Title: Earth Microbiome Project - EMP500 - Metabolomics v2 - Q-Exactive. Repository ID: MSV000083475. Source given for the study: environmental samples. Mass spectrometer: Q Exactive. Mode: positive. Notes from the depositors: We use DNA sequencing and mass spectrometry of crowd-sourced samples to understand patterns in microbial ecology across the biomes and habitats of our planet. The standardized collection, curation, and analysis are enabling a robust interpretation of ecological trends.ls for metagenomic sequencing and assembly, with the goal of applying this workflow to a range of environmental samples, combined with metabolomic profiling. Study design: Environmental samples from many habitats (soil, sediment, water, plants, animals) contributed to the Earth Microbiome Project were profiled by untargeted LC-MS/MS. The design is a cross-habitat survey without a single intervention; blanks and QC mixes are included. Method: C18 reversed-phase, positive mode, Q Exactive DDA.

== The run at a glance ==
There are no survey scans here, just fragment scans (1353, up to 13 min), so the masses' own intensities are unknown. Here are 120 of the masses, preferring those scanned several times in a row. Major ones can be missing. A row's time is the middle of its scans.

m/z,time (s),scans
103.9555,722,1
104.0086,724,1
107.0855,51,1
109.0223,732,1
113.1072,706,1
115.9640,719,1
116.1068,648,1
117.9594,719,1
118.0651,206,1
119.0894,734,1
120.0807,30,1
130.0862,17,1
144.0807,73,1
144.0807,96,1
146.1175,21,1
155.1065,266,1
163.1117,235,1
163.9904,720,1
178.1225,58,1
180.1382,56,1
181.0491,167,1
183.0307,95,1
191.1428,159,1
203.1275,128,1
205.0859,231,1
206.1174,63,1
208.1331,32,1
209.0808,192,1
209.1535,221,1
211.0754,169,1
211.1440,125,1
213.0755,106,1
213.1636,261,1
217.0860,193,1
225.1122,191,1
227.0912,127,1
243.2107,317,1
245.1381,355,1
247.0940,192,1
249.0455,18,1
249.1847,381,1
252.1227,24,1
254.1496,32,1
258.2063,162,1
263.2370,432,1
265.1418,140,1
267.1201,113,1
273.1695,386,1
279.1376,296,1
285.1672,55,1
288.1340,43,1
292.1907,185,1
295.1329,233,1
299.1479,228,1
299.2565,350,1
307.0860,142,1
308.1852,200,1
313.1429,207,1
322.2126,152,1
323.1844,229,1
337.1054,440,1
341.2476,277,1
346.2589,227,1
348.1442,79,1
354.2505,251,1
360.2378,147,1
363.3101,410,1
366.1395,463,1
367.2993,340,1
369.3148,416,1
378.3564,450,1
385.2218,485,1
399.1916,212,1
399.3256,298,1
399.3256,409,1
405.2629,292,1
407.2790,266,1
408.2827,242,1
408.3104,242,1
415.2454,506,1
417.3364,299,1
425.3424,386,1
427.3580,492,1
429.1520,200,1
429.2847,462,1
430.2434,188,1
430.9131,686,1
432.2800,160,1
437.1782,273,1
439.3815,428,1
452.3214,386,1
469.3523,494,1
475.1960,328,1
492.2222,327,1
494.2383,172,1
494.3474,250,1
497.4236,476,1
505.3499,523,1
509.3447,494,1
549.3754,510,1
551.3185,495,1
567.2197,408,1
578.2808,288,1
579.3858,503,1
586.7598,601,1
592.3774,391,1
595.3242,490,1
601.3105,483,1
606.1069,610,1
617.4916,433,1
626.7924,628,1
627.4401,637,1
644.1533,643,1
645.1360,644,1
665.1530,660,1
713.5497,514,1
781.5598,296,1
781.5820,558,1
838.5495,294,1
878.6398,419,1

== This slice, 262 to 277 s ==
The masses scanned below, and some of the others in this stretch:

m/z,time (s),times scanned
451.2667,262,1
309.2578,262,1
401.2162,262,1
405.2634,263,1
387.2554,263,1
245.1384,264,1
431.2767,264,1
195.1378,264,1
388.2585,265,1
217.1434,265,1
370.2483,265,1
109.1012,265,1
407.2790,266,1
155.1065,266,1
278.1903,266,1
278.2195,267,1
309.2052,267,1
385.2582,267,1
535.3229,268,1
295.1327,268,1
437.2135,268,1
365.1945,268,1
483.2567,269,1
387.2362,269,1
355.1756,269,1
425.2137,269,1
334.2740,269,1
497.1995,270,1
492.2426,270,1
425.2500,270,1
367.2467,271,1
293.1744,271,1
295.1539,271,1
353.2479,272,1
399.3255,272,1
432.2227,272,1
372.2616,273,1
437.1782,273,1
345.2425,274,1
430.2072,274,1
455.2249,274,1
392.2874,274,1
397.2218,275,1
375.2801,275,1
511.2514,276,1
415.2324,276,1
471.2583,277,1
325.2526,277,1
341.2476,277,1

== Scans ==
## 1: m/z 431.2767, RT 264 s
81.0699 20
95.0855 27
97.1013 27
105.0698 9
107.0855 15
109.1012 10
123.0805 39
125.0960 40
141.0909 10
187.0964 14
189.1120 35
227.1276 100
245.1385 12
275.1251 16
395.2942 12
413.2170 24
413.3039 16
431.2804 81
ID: Small ions: 141.0909 C8H13O2+, 125.0960 C8H13O+, 123.0805 C8H11O+, 109.1012 C8H13+, 107.0855 C8H11+, 105.0698 C8H9+, 97.1013 C7H13+, 95.0855 C7H11+, 81.0699 C6H9+. Ranked ion formulas (unconfirmed): C24H40NaO5+, score 0.35.

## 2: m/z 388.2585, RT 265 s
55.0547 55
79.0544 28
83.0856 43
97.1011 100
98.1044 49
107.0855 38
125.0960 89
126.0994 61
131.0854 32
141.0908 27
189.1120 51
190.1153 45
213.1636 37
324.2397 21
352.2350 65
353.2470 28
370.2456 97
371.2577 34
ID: Small ions: 141.0908 C8H13O2+, 131.0854 C10H11+, 125.0960 C8H13O+, 107.0855 C8H11+, 97.1011 C7H13+, 83.0856 C6H11+, 79.0544 C6H7+, 55.0547 C4H7+.

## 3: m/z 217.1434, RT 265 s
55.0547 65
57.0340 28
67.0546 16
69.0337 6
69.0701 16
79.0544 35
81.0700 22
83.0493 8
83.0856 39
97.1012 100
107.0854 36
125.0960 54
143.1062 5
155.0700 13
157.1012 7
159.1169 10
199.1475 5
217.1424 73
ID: A weak lead: MG 8:0;O, C11H22O5, [M+H-H2O]+. Estimated probability 0.94.
Peak assignments: 217.1424: precursor; 155.0700: C8H11O3+; 143.1062: C8H15O2+ (loss of C3H6O2); 125.0960: C8H13O+ (loss of C3H8O3); 107.0854: C8H11+; 97.1012: C7H13+; 83.0856: C6H11+; 83.0493: C5H7O+; 81.0700: C6H9+; 79.0544: C6H7+; 69.0701: C5H9+; 69.0337: C4H5O+; 67.0546: C5H7+; 57.0340: C3H5O+; 55.0547: C4H7+

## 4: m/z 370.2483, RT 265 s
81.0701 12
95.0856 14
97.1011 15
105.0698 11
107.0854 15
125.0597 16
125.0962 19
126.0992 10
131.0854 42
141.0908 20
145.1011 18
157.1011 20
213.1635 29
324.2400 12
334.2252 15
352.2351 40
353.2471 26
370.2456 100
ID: Small ions: 157.1011 C12H13+, 145.1011 C11H13+, 141.0908 C8H13O2+, 131.0854 C10H11+, 125.0962 C8H13O+, 125.0597 C7H9O2+, 107.0854 C8H11+, 105.0698 C8H9+, 97.1011 C7H13+, 95.0856 C7H11+, 81.0701 C6H9+.

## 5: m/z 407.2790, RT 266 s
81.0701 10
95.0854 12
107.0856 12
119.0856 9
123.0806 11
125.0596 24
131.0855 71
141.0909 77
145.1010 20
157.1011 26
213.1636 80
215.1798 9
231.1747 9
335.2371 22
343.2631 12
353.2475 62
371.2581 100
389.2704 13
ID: [M+H]+ of C24H38O5. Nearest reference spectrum 3-alpha-7-beta-12-keto, CC(CCC(=O)O)C1CCC2C3C(O)CC4CC(O)CCC4(C)C3CC(=O)C12C; the fit is partial, so an isomer is as likely. (Lipids and lipid-like molecules / Steroids and steroid derivatives).
Peak assignments: 371.2581: C24H35O3+ (loss of 2 H2O); 353.2475: C24H33O2+ (loss of 3 H2O); 343.2631: C23H35O2+ (loss of CH2O2 + H2O); 335.2371: C24H31O+; 231.1747: C16H23O+; 213.1636: C16H21+; 157.1011: C12H13+; 145.1010: C11H13+; 131.0855: C10H11+; 119.0856: C9H11+; 107.0856: C8H11+; 95.0854: C7H11+; 81.0701: C6H9+

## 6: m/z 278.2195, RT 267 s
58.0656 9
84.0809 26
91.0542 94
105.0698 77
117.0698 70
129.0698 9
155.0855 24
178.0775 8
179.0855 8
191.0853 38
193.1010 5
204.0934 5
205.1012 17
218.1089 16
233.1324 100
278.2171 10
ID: Small ions: 84.0809 C5H10N+, 58.0656 C3H8N+. Often a marker: 84.0809 (lysine or pipecolate immonium); isomers are possible.

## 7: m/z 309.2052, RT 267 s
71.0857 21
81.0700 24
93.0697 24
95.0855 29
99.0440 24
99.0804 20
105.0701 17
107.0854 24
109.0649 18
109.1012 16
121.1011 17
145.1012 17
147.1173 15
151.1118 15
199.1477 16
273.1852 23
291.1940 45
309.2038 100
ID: Neutral losses: H2O to 291.1940, 2 H2O to 273.1852. Small ions: 151.1118 C10H15O+, 145.1012 C11H13+, 121.1011 C9H13+, 109.1012 C8H13+, 109.0649 C7H9O+, 107.0854 C8H11+, 105.0701 C8H9+, 99.0804 C6H11O+, 99.0440 C5H7O2+, 95.0855 C7H11+, 93.0697 C7H9+, 81.0700 C6H9+, 71.0857 C5H11+.

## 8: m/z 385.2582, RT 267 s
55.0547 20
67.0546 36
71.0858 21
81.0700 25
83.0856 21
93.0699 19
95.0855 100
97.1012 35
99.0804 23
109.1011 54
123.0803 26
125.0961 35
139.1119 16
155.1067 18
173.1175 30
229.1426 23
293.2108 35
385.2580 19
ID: Tentative composition C21H37O6+. Estimated probability 0.74.
Peak assignments: 385.2580: precursor; 293.2108: C18H29O3+ (loss of C3H8O3); 229.1426: C12H21O4+; 173.1175: C9H17O3+; 155.1067: C9H15O2+; 139.1119: C9H15O+; 125.0961: C8H13O+; 123.0803: C8H11O+; 109.1011: C8H13+; 99.0804: C6H11O+; 97.1012: C7H13+; 95.0855: C7H11+; 93.0699: C7H9+; 83.0856: C6H11+; 81.0700: C6H9+; 71.0858: C5H11+; 67.0546: C5H7+; 55.0547: C4H7+

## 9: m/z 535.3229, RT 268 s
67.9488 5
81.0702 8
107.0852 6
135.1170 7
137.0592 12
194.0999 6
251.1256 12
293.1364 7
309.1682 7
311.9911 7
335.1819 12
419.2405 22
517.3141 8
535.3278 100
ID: Ranked ion formulas (unconfirmed): C28H48NaO8+, score 0.62. Top candidate: [M+Na]+ of C28H48O8. If C28H48NaO8+: peaks explained: 517.3141 C28H46NaO7+, 419.2405 C22H36NaO6+, 335.1819 C17H28NaO5+, 293.1364 C14H22NaO5+, 251.1256 C12H20NaO4+, 137.0592 C8H9O2+, 135.1170 C10H15+, 107.0852 C8H11+, 81.0702 C6H9+.

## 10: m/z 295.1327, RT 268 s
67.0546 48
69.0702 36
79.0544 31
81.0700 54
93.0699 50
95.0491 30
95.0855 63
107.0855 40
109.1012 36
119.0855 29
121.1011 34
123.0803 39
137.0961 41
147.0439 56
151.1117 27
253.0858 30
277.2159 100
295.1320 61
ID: Tentative composition C19H19O3+. Estimated probability 0.76.
Peak assignments: 295.1320: precursor; 253.0858: C16H13O3+ (loss of C3H6); 147.0439: C9H7O2+; 137.0961: C9H13O+; 123.0803: C8H11O+; 121.1011: C9H13+; 119.0855: C9H11+; 109.1012: C8H13+; 107.0855: C8H11+; 95.0855: C7H11+; 95.0491: C6H7O+; 93.0699: C7H9+; 81.0700: C6H9+; 79.0544: C6H7+; 69.0702: C5H9+; 67.0546: C5H7+

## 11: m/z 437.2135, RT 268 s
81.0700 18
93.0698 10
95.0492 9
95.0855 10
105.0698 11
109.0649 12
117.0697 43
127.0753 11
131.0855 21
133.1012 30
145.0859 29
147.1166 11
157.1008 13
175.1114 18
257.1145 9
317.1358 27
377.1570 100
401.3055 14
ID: Small ions: 157.1008 C12H13+, 147.1166 C11H15+, 145.0859 C7H13O3+, 133.1012 C10H13+, 131.0855 C10H11+, 127.0753 C7H11O2+, 117.0697 C9H9+, 109.0649 C7H9O+, 105.0698 C8H9+, 95.0855 C7H11+, 95.0492 C6H7O+, 93.0698 C7H9+, 81.0700 C6H9+. Ranked ion formulas (unconfirmed): C21H34NaO8+, score 0.11.

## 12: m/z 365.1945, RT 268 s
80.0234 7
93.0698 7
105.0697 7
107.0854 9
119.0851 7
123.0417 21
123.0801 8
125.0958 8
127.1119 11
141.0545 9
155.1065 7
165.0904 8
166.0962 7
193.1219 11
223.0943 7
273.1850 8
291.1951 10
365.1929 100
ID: Tentative composition C18H30NaO6+. Estimated probability 0.72.
Peak assignments: 365.1929: precursor; 291.1951: C18H27O3+; 273.1850: C18H25O2+; 223.0943: C10H16NaO4+; 193.1219: C12H17O2+; 165.0904: C10H13O2+; 155.1065: C9H15O2+; 141.0545: C7H9O3+; 127.1119: C8H15O+; 125.0958: C8H13O+; 123.0801: C8H11O+; 123.0417: C5H8NaO2+; 119.0851: C9H11+; 107.0854: C8H11+; 105.0697: C8H9+; 93.0698: C7H9+

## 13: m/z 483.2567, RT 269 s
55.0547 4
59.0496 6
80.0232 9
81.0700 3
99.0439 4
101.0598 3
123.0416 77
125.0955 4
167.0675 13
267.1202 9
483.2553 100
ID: Tentative composition C23H40NaO9+. Another ion of the same compound would help confirm this. Estimated probability 0.65.
Peak assignments: 483.2553: precursor; 267.1202: C12H20NaO5+; 167.0675: C7H12NaO3+; 125.0955: C8H13O+; 123.0416: C5H8NaO2+; 101.0598: C5H9O2+; 99.0439: C5H7O2+; 81.0700: C6H9+; 59.0496: C3H7O+; 55.0547: C4H7+

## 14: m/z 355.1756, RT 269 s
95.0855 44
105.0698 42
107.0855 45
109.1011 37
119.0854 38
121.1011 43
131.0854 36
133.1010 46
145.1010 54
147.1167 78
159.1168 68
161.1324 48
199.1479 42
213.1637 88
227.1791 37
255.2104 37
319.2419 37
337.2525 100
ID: Ion C18H27O7+, likely [M+H]+ of C18H26O7; structure open. A better scan would help confirm this. Estimated probability 0.72.
Peak assignments: 213.1637: C16H21+; 199.1479: C15H19+; 161.1324: C12H17+; 159.1168: C12H15+; 147.1167: C11H15+; 145.1010: C11H13+; 133.1010: C10H13+; 131.0854: C10H11+; 121.1011: C9H13+; 119.0854: C9H11+; 109.1011: C8H13+; 107.0855: C8H11+; 105.0698: C8H9+; 95.0855: C7H11+

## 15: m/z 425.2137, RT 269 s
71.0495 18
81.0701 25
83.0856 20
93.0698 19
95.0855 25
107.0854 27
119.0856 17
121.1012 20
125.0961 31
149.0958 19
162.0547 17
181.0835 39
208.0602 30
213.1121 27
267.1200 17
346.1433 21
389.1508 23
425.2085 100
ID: Possibly a dimer of the ion at 213.1121. Small ions: 149.0958 C10H13O+, 125.0961 C8H13O+, 121.1012 C9H13+, 119.0856 C9H11+, 107.0854 C8H11+, 95.0855 C7H11+, 93.0698 C7H9+, 83.0856 C6H11+, 81.0701 C6H9+, 71.0495 C4H7O+.

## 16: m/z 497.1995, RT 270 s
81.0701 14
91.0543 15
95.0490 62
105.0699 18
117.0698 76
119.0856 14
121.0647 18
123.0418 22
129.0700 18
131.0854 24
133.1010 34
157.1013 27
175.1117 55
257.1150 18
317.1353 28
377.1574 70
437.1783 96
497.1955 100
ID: Neutral losses: C2H4O2 to 437.1783, C6H12O6 to 317.1353. Small ions: 157.1013 C12H13+, 133.1010 C10H13+, 131.0854 C10H11+, 129.0700 C10H9+, 121.0647 C8H9O+, 119.0856 C9H11+, 117.0698 C9H9+, 105.0699 C8H9+, 95.0490 C6H7O+, 91.0543 C7H7+, 81.0701 C6H9+. Often a marker: 91.0543 (benzyl or tropylium); isomers are possible. Ranked ion formulas (unconfirmed): C22H34NaO11+, score 0.33.

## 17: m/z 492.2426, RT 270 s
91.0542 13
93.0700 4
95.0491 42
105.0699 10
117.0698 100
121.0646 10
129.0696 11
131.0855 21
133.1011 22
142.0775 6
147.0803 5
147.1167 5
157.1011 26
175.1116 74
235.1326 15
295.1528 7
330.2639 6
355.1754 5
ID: Ion C22H38NO11+, likely [M+NH4]+ of C22H34O11; structure open. Estimated probability 0.89.
Peak assignments: 355.1754: C18H27O7+; 330.2639: C18H36NO4+; 295.1528: C16H23O5+; 235.1326: C14H19O3+; 175.1116: C12H15O+; 157.1011: C12H13+; 147.1167: C11H15+; 147.0803: C10H11O+; 133.1011: C10H13+; 131.0855: C10H11+; 129.0696: C10H9+; 121.0646: C8H9O+; 117.0698: C9H9+; 105.0699: C8H9+; 95.0491: C6H7O+; 93.0700: C7H9+; 91.0542: C7H7+

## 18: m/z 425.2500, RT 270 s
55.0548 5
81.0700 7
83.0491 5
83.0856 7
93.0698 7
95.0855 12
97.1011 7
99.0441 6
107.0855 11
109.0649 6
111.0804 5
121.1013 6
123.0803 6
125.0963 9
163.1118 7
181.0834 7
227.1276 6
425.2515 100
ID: Tentative composition C21H38NaO7+. A better scan would help confirm this. Estimated probability 0.72.
Peak assignments: 425.2515: precursor; 227.1276: C12H19O4+; 181.0834: C8H14NaO3+; 163.1118: C11H15O+; 125.0963: C8H13O+; 123.0803: C8H11O+; 121.1013: C9H13+; 111.0804: C7H11O+; 109.0649: C7H9O+; 107.0855: C8H11+; 99.0441: C5H7O2+; 97.1011: C7H13+; 95.0855: C7H11+; 93.0698: C7H9+; 83.0856: C6H11+; 83.0491: C5H7O+; 81.0700: C6H9+; 55.0548: C4H7+

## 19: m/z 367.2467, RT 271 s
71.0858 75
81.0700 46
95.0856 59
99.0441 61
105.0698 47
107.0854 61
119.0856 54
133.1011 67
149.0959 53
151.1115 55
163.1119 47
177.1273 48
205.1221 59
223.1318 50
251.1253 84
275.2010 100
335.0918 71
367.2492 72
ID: Tentative composition C21H35O5+. A better scan would help confirm this. Estimated probability 0.80.
Peak assignments: 367.2492: precursor; 275.2010: C18H27O2+ (loss of C3H8O3); 223.1318: C13H19O3+; 205.1221: C13H17O2+; 177.1273: C12H17O+; 163.1119: C11H15O+; 151.1115: C10H15O+; 149.0959: C10H13O+; 133.1011: C10H13+; 119.0856: C9H11+; 107.0854: C8H11+; 105.0698: C8H9+; 99.0441: C5H7O2+; 95.0856: C7H11+; 81.0700: C6H9+; 71.0858: C5H11+

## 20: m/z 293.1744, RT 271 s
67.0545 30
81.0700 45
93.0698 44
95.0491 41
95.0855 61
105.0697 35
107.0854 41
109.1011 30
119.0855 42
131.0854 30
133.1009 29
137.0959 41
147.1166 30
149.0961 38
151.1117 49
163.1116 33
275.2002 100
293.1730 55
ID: Ion C17H25O4+, likely [M+H]+ of C17H24O4; structure open. A better scan would help confirm this. Estimated probability 0.70.
Peak assignments: 293.1730: precursor; 163.1116: C11H15O+; 151.1117: C10H15O+; 149.0961: C10H13O+; 147.1166: C11H15+; 137.0959: C9H13O+; 133.1009: C10H13+; 131.0854: C10H11+; 119.0855: C9H11+; 109.1011: C8H13+; 107.0854: C8H11+; 105.0697: C8H9+; 95.0855: C7H11+; 95.0491: C6H7O+; 93.0698: C7H9+; 81.0700: C6H9+; 67.0545: C5H7+

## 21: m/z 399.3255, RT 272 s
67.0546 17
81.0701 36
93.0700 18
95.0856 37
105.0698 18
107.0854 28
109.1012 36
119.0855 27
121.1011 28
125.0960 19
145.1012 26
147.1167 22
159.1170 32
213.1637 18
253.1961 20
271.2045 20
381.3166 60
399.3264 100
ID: Ion formula C27H43O2+; adduct and structure open. Estimated probability 1.00. Class: Steroids and steroid derivatives.
Peak assignments: 399.3264: precursor; 271.2045: C19H27O+; 213.1637: C16H21+; 159.1170: C12H15+; 147.1167: C11H15+; 145.1012: C11H13+; 125.0960: C8H13O+; 121.1011: C9H13+; 119.0855: C9H11+; 109.1012: C8H13+; 107.0854: C8H11+; 105.0698: C8H9+; 95.0856: C7H11+; 93.0700: C7H9+; 81.0701: C6H9+; 67.0546: C5H7+

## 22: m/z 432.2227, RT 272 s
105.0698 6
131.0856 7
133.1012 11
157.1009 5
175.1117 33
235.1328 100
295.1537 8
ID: Ion C20H34NO9+, likely [M+NH4]+ of C20H30O9; structure open. Estimated probability 0.99. Class: Carboxylic acids and derivatives.
Peak assignments: 295.1537: C16H23O5+; 235.1328: C14H19O3+; 175.1117: C12H15O+; 157.1009: C12H13+; 133.1012: C10H13+; 131.0856: C10H11+; 105.0698: C8H9+

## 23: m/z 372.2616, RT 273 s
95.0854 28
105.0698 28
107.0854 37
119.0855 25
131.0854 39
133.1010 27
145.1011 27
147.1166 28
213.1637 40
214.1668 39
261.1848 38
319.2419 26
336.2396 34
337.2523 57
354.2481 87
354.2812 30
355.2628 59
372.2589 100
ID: Tentative composition C24H35O3+. What was isolated is the M+1 isotope of that ion. Estimated probability 0.74.

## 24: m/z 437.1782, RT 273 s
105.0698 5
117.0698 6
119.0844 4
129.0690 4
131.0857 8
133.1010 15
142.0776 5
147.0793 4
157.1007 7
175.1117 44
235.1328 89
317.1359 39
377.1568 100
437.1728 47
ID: Comes out with scan 22, and together they fit one molecule, C20H30O9, as [M+NH4]+ there and [M+Na]+ here. The ion is then C20H30NaO9+.
Peak assignments: 437.1728: precursor; 377.1568: C18H26NaO7+ (loss of C2H4O2); 317.1359: C16H22NaO5+; 235.1328: C14H19O3+; 175.1117: C12H15O+; 157.1007: C12H13+; 133.1010: C10H13+; 131.0857: C10H11+; 129.0690: C10H9+; 117.0698: C9H9+; 105.0698: C8H9+
Candidates for C20H30O9 [M+Na]+, with the chance of each: C=C(CCOC(C)=O)CC1CC(OC(C)=O)C(OC(C)=O)C(CCOC(C)=O)O1, p=11%; CC(=O)OC(C)CC(CC(CC1CC2CC(CC(=O)O2)O1)OC(C)=O)OC(C)=O (in silico), p=9%; CC(=O)OC(C)CC(CC(CC1CC(OC(C)=O)C=CO1)OC(C)=O)OC(C)=O (in silico), p=5%; C=CC(CC(COC(C)=O)OC(C)=O)OC(C=C)CC(COC(C)=O)OC(C)=O, p=4%; none of these, p=71%

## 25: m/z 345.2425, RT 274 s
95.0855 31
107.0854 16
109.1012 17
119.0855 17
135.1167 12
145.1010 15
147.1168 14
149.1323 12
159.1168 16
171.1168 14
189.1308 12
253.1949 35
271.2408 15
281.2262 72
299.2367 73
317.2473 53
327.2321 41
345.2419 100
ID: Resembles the [M+H-H2O]+ spectrum of a known compound (CC1(C(=O)O)CCCC2(C)C1CCC13CC(CCC21)C1(CO)OC31, m/z 317.2111); the precursor differs by +C2H4. That gives C22H33O3+. Treat the relationship as a lead only.
Peak assignments: 345.2419: precursor; 327.2321: C22H31O2+ (loss of H2O); 299.2367: C21H31O+ (loss of CH2O2); 281.2262: C21H29+ (loss of CH2O2 + H2O); 253.1949: C19H25+ (loss of C3H8O3); 171.1168: C13H15+; 159.1168: C12H15+; 149.1323: C11H17+; 147.1168: C11H15+; 145.1010: C11H13+; 135.1167: C10H15+; 119.0855: C9H11+; 109.1012: C8H13+; 107.0854: C8H11+; 95.0855: C7H11+

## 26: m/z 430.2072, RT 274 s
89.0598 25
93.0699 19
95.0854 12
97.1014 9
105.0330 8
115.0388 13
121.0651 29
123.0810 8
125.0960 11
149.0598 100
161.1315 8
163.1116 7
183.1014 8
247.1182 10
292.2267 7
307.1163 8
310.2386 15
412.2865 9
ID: Tentative composition C20H32NO9+. A better scan would help confirm this. Estimated probability 0.82.
Peak assignments: 247.1182: C11H19O6+; 183.1014: C10H15O3+; 163.1116: C11H15O+; 161.1315: C12H17+; 149.0598: C9H9O2+; 125.0960: C8H13O+; 123.0810: C8H11O+; 121.0651: C8H9O+; 115.0388: C5H7O3+; 105.0330: C7H5O+; 97.1014: C7H13+; 95.0854: C7H11+; 93.0699: C7H9+; 89.0598: C4H9O2+

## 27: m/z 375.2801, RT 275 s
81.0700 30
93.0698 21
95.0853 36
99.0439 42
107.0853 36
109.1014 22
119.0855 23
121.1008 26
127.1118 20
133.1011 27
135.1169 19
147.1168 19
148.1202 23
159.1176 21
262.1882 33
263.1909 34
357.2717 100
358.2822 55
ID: Small ions: 147.1168 C11H15+, 135.1169 C10H15+, 133.1011 C10H13+, 127.1118 C8H15O+, 121.1008 C9H13+, 119.0855 C9H11+, 109.1014 C8H13+, 107.0853 C8H11+, 99.0439 C5H7O2+, 95.0853 C7H11+, 93.0698 C7H9+, 81.0700 C6H9+.

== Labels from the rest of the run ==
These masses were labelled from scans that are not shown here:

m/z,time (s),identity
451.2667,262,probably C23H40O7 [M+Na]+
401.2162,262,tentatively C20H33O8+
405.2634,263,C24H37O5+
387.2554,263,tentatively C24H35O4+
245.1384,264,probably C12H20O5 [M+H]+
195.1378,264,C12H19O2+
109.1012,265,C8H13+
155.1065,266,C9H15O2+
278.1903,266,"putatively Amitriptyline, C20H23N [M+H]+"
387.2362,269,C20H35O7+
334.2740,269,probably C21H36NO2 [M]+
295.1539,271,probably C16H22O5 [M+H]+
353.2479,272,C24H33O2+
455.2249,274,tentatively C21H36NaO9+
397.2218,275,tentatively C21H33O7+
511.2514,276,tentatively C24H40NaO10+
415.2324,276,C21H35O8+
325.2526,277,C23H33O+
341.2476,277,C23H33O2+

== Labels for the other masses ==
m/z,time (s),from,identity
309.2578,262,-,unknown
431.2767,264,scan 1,unknown
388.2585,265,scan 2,unknown
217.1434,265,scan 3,"tentatively MG 8:0;O, C11H22O5 [M+H-H2O]+"
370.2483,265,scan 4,unknown
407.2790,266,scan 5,"tentatively 3-alpha-7-beta-12-keto or an isomer, C24H38O5 [M+H]+"
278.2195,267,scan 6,unknown
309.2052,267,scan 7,unknown
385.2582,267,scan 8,tentatively C21H37O6+
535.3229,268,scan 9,unknown
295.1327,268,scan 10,tentatively C19H19O3+
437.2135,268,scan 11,unknown
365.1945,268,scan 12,tentatively C18H30NaO6+
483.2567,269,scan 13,tentatively C23H40NaO9+
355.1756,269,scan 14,probably C18H26O7 [M+H]+
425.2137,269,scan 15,unknown
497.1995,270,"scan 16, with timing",probably [M+Na]+ of the molecule that gives 492.2426 (C22H34O11)
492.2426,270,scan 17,probably C22H34O11 [M+NH4]+
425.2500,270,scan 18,tentatively C21H38NaO7+
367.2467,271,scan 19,tentatively C21H35O5+
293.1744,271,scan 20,probably C17H24O4 [M+H]+
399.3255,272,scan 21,C27H43O2+
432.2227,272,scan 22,probably C20H30O9 [M+NH4]+
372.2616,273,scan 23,perhaps an isotope peak of C24H35O3+
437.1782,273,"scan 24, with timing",probably [M+Na]+ of the molecule that gives 432.2227 (C20H30O9)
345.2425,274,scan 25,C22H33O3+
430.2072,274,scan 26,tentatively C20H32NO9+
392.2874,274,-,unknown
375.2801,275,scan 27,unknown
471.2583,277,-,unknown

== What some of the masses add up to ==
- At 270 s, 2 masses probably come from one molecule, C22H34O11: 492.2426 [M+NH4]+ and 497.1995 [M+Na]+.
- At 272 s, 2 masses probably come from one molecule, C20H30O9: 432.2227 [M+NH4]+ and 437.1782 [M+Na]+.